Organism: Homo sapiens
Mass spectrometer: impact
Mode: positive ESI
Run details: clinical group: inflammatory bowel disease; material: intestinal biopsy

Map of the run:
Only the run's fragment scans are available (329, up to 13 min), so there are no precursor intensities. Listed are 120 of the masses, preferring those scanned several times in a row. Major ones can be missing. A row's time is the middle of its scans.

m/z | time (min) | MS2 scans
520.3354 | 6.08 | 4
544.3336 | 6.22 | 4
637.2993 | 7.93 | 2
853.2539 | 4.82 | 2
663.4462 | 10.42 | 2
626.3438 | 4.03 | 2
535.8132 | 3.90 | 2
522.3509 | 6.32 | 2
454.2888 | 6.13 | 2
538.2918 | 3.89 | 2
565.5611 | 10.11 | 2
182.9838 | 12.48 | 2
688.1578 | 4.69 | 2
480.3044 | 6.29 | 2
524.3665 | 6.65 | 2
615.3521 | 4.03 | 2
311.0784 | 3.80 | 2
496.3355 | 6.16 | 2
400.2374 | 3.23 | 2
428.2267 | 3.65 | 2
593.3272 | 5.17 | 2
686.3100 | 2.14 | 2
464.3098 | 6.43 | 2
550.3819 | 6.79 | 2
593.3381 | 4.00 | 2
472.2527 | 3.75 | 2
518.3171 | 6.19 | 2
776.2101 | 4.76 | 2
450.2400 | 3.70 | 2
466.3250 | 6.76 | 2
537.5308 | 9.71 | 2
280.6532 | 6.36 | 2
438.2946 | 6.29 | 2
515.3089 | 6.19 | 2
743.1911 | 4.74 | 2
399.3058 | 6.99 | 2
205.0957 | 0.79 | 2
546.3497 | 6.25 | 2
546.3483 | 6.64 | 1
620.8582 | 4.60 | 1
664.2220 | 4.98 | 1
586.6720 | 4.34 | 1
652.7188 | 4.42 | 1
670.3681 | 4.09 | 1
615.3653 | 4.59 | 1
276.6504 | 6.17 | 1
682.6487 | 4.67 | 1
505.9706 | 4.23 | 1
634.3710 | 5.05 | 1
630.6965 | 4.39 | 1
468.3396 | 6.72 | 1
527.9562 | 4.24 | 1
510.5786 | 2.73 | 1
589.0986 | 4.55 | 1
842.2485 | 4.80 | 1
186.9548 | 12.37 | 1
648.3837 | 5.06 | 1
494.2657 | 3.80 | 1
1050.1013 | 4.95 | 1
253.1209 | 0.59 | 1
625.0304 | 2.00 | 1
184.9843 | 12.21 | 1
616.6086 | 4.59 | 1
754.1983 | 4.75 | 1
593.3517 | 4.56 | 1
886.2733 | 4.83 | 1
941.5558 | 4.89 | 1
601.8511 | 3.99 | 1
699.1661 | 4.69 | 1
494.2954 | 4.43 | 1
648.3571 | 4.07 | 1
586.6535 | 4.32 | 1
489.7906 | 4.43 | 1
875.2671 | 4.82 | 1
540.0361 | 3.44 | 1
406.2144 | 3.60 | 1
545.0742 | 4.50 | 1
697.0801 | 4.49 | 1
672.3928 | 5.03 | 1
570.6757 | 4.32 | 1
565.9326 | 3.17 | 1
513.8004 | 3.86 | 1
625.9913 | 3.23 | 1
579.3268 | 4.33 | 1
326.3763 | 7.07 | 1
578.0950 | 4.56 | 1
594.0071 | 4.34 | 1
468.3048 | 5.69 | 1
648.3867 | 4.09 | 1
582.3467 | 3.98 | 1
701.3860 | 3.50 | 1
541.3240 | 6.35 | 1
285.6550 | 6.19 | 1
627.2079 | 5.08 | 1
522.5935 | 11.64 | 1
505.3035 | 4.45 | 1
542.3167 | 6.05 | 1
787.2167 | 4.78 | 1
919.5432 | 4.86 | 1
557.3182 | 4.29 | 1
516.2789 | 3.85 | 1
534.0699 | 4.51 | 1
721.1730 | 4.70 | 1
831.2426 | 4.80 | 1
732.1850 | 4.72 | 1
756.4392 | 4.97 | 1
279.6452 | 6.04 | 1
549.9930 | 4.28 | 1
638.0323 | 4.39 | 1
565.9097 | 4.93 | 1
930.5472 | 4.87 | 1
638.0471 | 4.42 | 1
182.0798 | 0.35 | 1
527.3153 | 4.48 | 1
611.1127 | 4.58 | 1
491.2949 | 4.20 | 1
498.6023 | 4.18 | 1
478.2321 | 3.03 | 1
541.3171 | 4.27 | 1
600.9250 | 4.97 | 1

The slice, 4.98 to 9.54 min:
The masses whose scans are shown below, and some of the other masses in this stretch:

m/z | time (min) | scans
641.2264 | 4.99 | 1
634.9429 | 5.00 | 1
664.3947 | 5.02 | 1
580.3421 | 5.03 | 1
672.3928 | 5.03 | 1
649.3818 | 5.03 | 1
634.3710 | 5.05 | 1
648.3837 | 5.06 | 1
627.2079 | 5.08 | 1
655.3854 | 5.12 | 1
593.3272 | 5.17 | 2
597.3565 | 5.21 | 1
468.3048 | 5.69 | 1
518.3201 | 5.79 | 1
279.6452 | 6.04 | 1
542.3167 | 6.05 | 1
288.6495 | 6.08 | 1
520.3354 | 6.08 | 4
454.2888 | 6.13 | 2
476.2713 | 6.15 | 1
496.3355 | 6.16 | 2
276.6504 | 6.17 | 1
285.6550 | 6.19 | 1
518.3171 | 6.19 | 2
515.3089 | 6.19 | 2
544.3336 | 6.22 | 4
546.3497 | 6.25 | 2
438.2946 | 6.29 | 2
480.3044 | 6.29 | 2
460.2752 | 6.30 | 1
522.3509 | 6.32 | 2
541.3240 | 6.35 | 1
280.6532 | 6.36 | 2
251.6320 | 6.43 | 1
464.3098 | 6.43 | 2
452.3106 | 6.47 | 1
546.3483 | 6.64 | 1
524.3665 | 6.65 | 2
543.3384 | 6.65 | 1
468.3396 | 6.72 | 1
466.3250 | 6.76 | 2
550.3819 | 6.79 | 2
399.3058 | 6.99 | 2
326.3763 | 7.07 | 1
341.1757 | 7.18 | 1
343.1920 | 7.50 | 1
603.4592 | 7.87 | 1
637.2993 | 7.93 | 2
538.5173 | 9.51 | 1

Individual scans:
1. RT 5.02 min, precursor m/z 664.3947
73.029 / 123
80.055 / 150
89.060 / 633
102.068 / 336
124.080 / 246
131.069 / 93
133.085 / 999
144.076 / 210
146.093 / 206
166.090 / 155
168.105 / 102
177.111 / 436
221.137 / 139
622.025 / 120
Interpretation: By mass alone: 73.029 C3H5O2+. No confident formula. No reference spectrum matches.

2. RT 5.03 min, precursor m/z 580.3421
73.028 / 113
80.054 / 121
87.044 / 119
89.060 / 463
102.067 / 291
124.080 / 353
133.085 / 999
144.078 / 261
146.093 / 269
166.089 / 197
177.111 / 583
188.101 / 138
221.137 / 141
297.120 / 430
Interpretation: By mass alone: 73.028 C3H5O2+. No confident formula. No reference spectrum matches.

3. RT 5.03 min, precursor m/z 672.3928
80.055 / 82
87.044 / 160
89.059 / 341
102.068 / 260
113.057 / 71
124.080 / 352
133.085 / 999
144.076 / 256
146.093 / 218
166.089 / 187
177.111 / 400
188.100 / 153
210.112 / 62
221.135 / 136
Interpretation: By mass alone: 89.059 C4H9O2+, 87.044 C4H7O2+. Often a marker: 89.059 (polyethylene glycol unit); isomers are possible. No confident formula. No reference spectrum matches.

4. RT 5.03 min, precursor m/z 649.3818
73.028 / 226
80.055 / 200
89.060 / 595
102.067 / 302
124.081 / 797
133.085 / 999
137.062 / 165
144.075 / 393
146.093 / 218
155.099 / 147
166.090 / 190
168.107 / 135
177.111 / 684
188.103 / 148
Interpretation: By mass alone: 89.060 C4H9O2+, 73.028 C3H5O2+. Often a marker: 89.060 (polyethylene glycol unit); isomers are possible. No confident formula. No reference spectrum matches.

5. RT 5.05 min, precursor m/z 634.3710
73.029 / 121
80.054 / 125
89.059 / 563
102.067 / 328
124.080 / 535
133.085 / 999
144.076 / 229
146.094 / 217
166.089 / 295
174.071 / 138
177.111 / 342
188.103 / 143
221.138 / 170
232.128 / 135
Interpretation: By mass alone: 89.059 C4H9O2+. Often a marker: 89.059 (polyethylene glycol unit); isomers are possible. No confident formula. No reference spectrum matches.

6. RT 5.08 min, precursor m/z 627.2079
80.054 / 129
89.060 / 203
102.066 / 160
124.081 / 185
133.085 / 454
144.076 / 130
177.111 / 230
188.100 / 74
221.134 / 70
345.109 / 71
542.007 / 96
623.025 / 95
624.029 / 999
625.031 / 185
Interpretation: By mass alone: 102.066 C3H8N3O+. No confident formula. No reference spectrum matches.

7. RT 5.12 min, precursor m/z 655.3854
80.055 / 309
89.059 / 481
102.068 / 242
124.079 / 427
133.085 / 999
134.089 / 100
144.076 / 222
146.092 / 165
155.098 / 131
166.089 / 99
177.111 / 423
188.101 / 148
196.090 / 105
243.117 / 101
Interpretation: By mass alone: 89.059 C4H9O2+. Often a marker: 89.059 (polyethylene glycol unit); isomers are possible. No confident formula. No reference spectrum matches.

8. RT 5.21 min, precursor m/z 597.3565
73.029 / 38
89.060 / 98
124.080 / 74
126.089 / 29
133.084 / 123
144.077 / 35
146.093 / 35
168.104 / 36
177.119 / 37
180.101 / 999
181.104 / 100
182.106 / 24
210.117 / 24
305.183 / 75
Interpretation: [M+H]+ of C33H48N4O6; best candidate, uncertain: Stercobilinogen, CCC1C(=O)NC(Cc2[nH]c(Cc3[nH]c(CC4NC(=O)C(C)C4CC)c(C)c3CCC(=O)O)c(CCC(=O)O)c2C)C1C. Likely class: Tetrapyrroles and derivatives.
Ranked candidates for C33H48N4O6 [M+H]+:
66% Stercobilinogen, CCC1C(=O)NC(Cc2[nH]c(Cc3[nH]c(CC4NC(=O)C(C)C4CC)c(C)c3CCC(=O)O)c(CCC(=O)O)c2C)C1C
34% not listed
Fragment ions:
180.101: C10H14NO2+
305.183: C17H25N2O3+

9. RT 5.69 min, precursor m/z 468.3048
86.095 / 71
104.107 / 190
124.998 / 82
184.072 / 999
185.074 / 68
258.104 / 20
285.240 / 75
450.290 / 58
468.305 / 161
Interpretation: [M+H]+ of LPC 14:0, C22H46NO7P (rule-based lipid annotation).
Fragment ions:
86.095: C5H12N+
184.072: C5H15NO4P+
285.240: C17H33O3+ (C5H14NO4P lost)
468.305: C22H47NO7P+ precursor

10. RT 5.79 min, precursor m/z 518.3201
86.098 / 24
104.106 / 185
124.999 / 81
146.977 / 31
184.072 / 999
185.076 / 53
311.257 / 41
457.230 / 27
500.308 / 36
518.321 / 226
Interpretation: Ion C26H49NO7P+, likely [M+H]+ of C26H48NO7P; structure open. Likely class: Glycerophospholipids.
Fragment ions:
104.106: C5H14NO+
124.999: C2H6O4P+
184.072: C5H15NO4P+
518.321: C26H49NO7P+ precursor

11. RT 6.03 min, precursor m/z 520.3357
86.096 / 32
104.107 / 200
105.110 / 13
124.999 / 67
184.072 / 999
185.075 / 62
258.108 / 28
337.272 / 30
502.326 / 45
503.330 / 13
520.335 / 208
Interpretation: [M+H]+ of LPC 18:2, C26H50NO7P (rule-based lipid annotation).
Fragment ions:
104.107: C5H14NO+
124.999: C2H6O4P+
184.072: C5H15NO4P+
502.326: C26H49NO6P+ (H2O lost)
520.335: C26H51NO7P+ precursor

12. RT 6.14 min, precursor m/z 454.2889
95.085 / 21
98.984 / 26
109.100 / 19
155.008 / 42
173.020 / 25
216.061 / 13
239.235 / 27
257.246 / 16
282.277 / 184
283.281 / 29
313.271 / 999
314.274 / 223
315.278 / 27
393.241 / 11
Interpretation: [M+H]+ of LPE 16:0, C21H44NO7P (rule-based lipid annotation).
Fragment ions:
282.277: C18H36NO+ (C3H9O6P lost)
313.271: C19H37O3+ (C2H8NO4P lost)

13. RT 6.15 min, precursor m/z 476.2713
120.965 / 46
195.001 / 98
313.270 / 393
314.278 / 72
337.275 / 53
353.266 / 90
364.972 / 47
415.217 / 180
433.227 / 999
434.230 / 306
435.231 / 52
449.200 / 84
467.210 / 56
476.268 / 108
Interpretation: Elutes with scan 12, and together they fit one molecule, C21H44NO7P, as [M+H]+ there and [M+Na]+ here. So this ion is probably C21H44NNaO7P+.

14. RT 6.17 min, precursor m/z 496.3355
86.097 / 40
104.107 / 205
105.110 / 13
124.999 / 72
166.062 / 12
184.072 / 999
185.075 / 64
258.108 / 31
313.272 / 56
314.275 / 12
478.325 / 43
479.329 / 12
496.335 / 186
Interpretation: Lipid: LPC 16:0 (C24H50NO7P, [M+H]+).
Fragment ions:
104.107: C5H14NO+
124.999: C2H6O4P+
184.072: C5H15NO4P+
313.272: C19H37O3+ (C5H14NO4P lost)
478.325: C24H49NO6P+ (H2O lost)
496.335: C24H51NO7P+ precursor

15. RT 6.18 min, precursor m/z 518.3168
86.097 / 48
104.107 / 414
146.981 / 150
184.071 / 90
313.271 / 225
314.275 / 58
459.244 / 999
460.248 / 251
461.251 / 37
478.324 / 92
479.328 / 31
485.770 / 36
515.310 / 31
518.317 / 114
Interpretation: Comes out with scan 14, and the two masses fit one molecule, C24H50NO7P, as [M+H]+ there and [M+Na]+ here. [M+Na]+ of LPC 16:0, C24H50NO7P.
Fragment ions:
86.097: C5H12N+
104.107: C5H14NO+
146.981: C2H5NaO4P+
313.271: C19H37O3+
459.244: C21H41NaO7P+ (C3H9N lost)

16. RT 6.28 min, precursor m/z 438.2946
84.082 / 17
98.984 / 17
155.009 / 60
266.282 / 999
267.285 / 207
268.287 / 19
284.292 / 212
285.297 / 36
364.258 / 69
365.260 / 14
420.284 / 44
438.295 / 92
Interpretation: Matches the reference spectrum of LPE O-16:1: C21H44NO6P, ion [M+H]+. The chain is known only by its carbons and double bonds. Compound class: ether lysophosphatidylethanolamine.
Fragment ions:
98.984: H4O4P+
155.009: C3H8O5P+
266.282: C18H36N+ (C3H9O6P lost)
284.292: C18H38NO+ (C3H7O5P lost)
364.258: C18H39NO4P+ (C3H6O2 lost)
420.284: C21H43NO5P+ (H2O lost)
438.295: C21H45NO6P+ precursor

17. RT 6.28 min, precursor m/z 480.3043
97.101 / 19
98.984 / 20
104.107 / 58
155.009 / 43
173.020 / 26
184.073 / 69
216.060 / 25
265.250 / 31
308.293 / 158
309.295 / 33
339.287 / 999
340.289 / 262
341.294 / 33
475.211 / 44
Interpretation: Ion formula C23H47NO7P+; adduct and structure open.
Fragment ions:
104.107: C5H14NO+
155.009: C3H8O5P+
184.073: C5H15NO4P+
308.293: C20H38NO+ (C3H9O6P lost)
339.287: C21H39O3+ (C2H8NO4P lost)

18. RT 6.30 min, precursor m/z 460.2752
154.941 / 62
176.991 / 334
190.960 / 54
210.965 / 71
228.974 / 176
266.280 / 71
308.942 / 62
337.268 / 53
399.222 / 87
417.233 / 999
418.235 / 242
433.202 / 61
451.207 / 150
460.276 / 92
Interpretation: Comes out with scan 16, and together they fit one molecule, C21H44NO6P, as [M+H]+ there and [M+Na]+ here. [M+Na]+ of LPE O-16:1, C21H44NO6P. Another ion of the same compound would help confirm this.
Fragment ions:
176.991: C3H7NaO5P+
337.268: C19H38NaO3+ (C2H6NO3P lost)
417.233: C19H39NaO6P+ (C2H5N lost)
460.276: C21H44NNaO6P+ precursor

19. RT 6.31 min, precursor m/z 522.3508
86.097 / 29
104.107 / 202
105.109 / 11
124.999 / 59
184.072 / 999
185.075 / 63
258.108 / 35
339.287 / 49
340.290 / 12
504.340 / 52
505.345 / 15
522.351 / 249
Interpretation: [M+H]+ of LPC 18:1, C26H52NO7P (rule-based lipid annotation).
Fragment ions:
104.107: C5H14NO+
124.999: C2H6O4P+
184.072: C5H15NO4P+
339.287: C21H39O3+ (C5H14NO4P lost)
504.340: C26H51NO6P+ (H2O lost)
522.351: C26H53NO7P+ precursor

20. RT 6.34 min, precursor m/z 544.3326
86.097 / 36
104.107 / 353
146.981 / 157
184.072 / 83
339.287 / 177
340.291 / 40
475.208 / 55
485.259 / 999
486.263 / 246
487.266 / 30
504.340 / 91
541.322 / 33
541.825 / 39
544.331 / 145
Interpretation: C26H52NO7P, [M+Na]+: LPC 18:1 or an isomer (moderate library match).
Fragment ions:
86.097: C5H12N+
104.107: C5H14NO+
146.981: C2H5NaO4P+
339.287: C21H39O3+
485.259: C23H43NaO7P+ (C3H9N lost)

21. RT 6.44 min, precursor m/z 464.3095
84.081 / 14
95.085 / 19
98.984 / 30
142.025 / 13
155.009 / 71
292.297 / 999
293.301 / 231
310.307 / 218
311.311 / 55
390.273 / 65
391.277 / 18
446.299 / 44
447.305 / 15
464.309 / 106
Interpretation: Ion C23H47NO6P+, likely [M+H]+ of C23H46NO6P; structure open. Likely class: Glycerophospholipids.
Ranked candidates for C23H46NO6P [M+H]+:
14% CCCCCC=CCC=CCCCCCCCCNCCOP(=O)(O)OCC(O)CO (in silico)
86% not listed
Fragment ions:
155.009: C3H8O5P+
292.297: C20H38N+ (C3H9O6P lost)
310.307: C20H40NO+ (C3H7O5P lost)
390.273: C20H41NO4P+ (C3H6O2 lost)
446.299: C23H45NO5P+ (H2O lost)
464.309: C23H47NO6P+ precursor

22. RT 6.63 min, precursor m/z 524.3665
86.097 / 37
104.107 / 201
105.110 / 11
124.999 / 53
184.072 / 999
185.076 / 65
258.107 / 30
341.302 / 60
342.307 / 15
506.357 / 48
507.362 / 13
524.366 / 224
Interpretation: Fragments are those of a lysophosphatidylcholine. Mass fits LPC 18:0, C26H54NO7P, as [M+H]+.
Fragment ions:
104.107: C5H14NO+
124.999: C2H6O4P+
184.072: C5H15NO4P+
341.302: C21H41O3+ (C5H14NO4P lost)
506.357: C26H53NO6P+ (H2O lost)
524.366: C26H55NO7P+ precursor

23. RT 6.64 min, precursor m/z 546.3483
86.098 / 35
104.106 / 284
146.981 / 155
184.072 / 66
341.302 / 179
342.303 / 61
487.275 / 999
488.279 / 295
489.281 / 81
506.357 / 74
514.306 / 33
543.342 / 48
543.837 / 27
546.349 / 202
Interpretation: Comes out with scan 22, and together they fit one molecule, C26H54NO7P, as [M+H]+ there and [M+Na]+ here. Level 3: C26H54NO7P | [M+Na]+ | LPC 18:0 or isomer.
Fragment ions:
104.106: C5H14NO+
146.981: C2H5NaO4P+
341.302: C21H41O3+
487.275: C23H45NaO7P+ (C3H9N lost)
546.349: C26H54NNaO7P+ precursor

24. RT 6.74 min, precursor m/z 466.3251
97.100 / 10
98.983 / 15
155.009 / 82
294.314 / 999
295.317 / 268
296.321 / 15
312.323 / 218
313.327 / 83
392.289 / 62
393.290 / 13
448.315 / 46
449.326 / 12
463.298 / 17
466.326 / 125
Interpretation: Ion C23H49NO6P+, likely [M+H]+ of C23H48NO6P; structure open. Likely class: Glycerophospholipids.
Ranked candidates for C23H48NO6P [M+H]+:
9% CCCCCCCCC=CCCCCCCCCNCCOP(=O)(O)OCC(O)CO (in silico)
91% not listed
Fragment ions:
155.009: C3H8O5P+
294.314: C20H40N+ (C3H9O6P lost)
392.289: C20H43NO4P+ (C3H6O2 lost)
448.315: C23H47NO5P+ (H2O lost)
466.326: C23H49NO6P+ precursor

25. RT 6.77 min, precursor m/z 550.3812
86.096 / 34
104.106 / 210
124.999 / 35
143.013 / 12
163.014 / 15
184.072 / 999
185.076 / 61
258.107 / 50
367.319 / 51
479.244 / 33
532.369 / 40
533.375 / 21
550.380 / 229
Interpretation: LPC 20:1, C28H56NO7P, [M+H]+; lysophosphatidylcholine by its class-specific fragments. Double-bond position and branching are not determined.
Fragment ions:
104.106: C5H14NO+
184.072: C5H15NO4P+
367.319: C23H43O3+ (C5H14NO4P lost)
550.380: C28H57NO7P+ precursor

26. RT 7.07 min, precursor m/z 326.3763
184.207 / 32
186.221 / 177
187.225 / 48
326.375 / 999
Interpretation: Didecyl-dimethylammonium, CCCCCCCCCC[N+](C)(C)CCCCCCCCCC or a close isomer (C22H48N, [M]+).
Fragment ions:
186.221: C12H28N+ (C10H20 lost)
326.375: C22H48N+ precursor

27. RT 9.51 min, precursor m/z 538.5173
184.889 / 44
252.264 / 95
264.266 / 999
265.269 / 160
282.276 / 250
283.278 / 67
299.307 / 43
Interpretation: The fragments point to ceramide: Cer 18:1;O2/16:0, C34H67NO3, [M+H]+. Double-bond positions are not determined.
Fragment ions:
264.266: C18H34N+

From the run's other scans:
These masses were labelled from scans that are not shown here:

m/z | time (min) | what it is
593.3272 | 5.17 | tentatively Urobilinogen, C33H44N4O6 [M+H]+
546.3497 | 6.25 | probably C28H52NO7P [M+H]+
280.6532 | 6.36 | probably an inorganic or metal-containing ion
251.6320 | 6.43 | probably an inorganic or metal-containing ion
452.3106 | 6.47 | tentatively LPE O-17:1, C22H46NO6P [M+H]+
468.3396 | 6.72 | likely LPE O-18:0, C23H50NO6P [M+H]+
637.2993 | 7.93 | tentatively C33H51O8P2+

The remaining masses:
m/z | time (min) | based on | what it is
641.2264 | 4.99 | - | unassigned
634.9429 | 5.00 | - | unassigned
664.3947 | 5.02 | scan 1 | unassigned
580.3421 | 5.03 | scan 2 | unassigned
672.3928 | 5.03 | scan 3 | unassigned
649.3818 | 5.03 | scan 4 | unassigned
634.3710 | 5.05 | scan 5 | unassigned
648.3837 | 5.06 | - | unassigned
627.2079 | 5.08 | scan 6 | unassigned
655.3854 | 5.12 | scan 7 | unassigned
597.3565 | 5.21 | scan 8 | tentatively Stercobilinogen, C33H48N4O6 [M+H]+
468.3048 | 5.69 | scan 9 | LPC 14:0, C22H46NO7P [M+H]+
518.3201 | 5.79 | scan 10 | probably C26H48NO7P [M+H]+
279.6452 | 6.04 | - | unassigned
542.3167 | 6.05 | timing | probably [M+Na]+ of the molecule that gives 520.3354 (LPC 18:2)
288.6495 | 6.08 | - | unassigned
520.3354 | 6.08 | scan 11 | LPC 18:2, C26H50NO7P [M+H]+
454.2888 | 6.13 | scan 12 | LPE 16:0, C21H44NO7P [M+H]+
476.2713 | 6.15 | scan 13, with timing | probably [M+Na]+ of the molecule that gives 454.2888 (LPE 16:0)
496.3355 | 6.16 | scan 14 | LPC 16:0, C24H50NO7P [M+H]+
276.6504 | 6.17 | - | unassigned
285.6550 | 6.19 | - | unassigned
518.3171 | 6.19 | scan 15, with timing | probably [M+Na]+ of the molecule that gives 496.3355 (LPC 16:0)
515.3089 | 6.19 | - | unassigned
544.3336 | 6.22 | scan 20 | tentatively LPC 18:1 or an isomer, C26H52NO7P [M+Na]+
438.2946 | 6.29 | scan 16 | putatively LPE O-16:1, C21H44NO6P [M+H]+
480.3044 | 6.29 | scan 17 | C23H47NO7P+
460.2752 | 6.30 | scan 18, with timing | probably [M+Na]+ of the molecule that gives 438.2946 (putatively LPE O-16:1)
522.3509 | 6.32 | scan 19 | LPC 18:1, C26H52NO7P [M+H]+
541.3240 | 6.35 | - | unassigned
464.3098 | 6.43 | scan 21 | probably C23H46NO6P [M+H]+
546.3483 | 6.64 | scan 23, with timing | probably [M+Na]+ of the molecule that gives 524.3665 (LPC 18:0)
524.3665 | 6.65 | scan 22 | LPC 18:0, C26H54NO7P [M+H]+
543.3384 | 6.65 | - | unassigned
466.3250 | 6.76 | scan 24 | probably C23H48NO6P [M+H]+
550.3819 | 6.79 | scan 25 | LPC 20:1, C28H56NO7P [M+H]+
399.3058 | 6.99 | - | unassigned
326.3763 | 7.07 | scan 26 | Didecyl-dimethylammonium or an isomer, C22H48N [M]+, usually a lab contaminant
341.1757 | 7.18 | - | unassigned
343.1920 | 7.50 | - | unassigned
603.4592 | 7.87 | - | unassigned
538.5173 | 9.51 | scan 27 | Cer 18:1;O2/16:0, C34H67NO3 [M+H]+

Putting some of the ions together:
- At 6.08 min, 2 masses probably come from one molecule, LPC 18:2 (C26H50NO7P): 520.3354 [M+H]+ and 542.3167 [M+Na]+.
- At 6.13 min, 2 masses probably come from one molecule, LPE 16:0 (C21H44NO7P): 454.2888 [M+H]+ and 476.2713 [M+Na]+.
- At 6.16 min, 2 masses probably come from one molecule, LPC 16:0 (C24H50NO7P): 496.3355 [M+H]+ and 518.3171 [M+Na]+.
- At 6.29 min, 2 masses probably come from one molecule, putatively LPE O-16:1 (C21H44NO6P): 438.2946 [M+H]+ and 460.2752 [M+Na]+.
- At 6.65 min, 2 masses probably come from one molecule, LPC 18:0 (C26H54NO7P): 524.3665 [M+H]+ and 546.3483 [M+Na]+.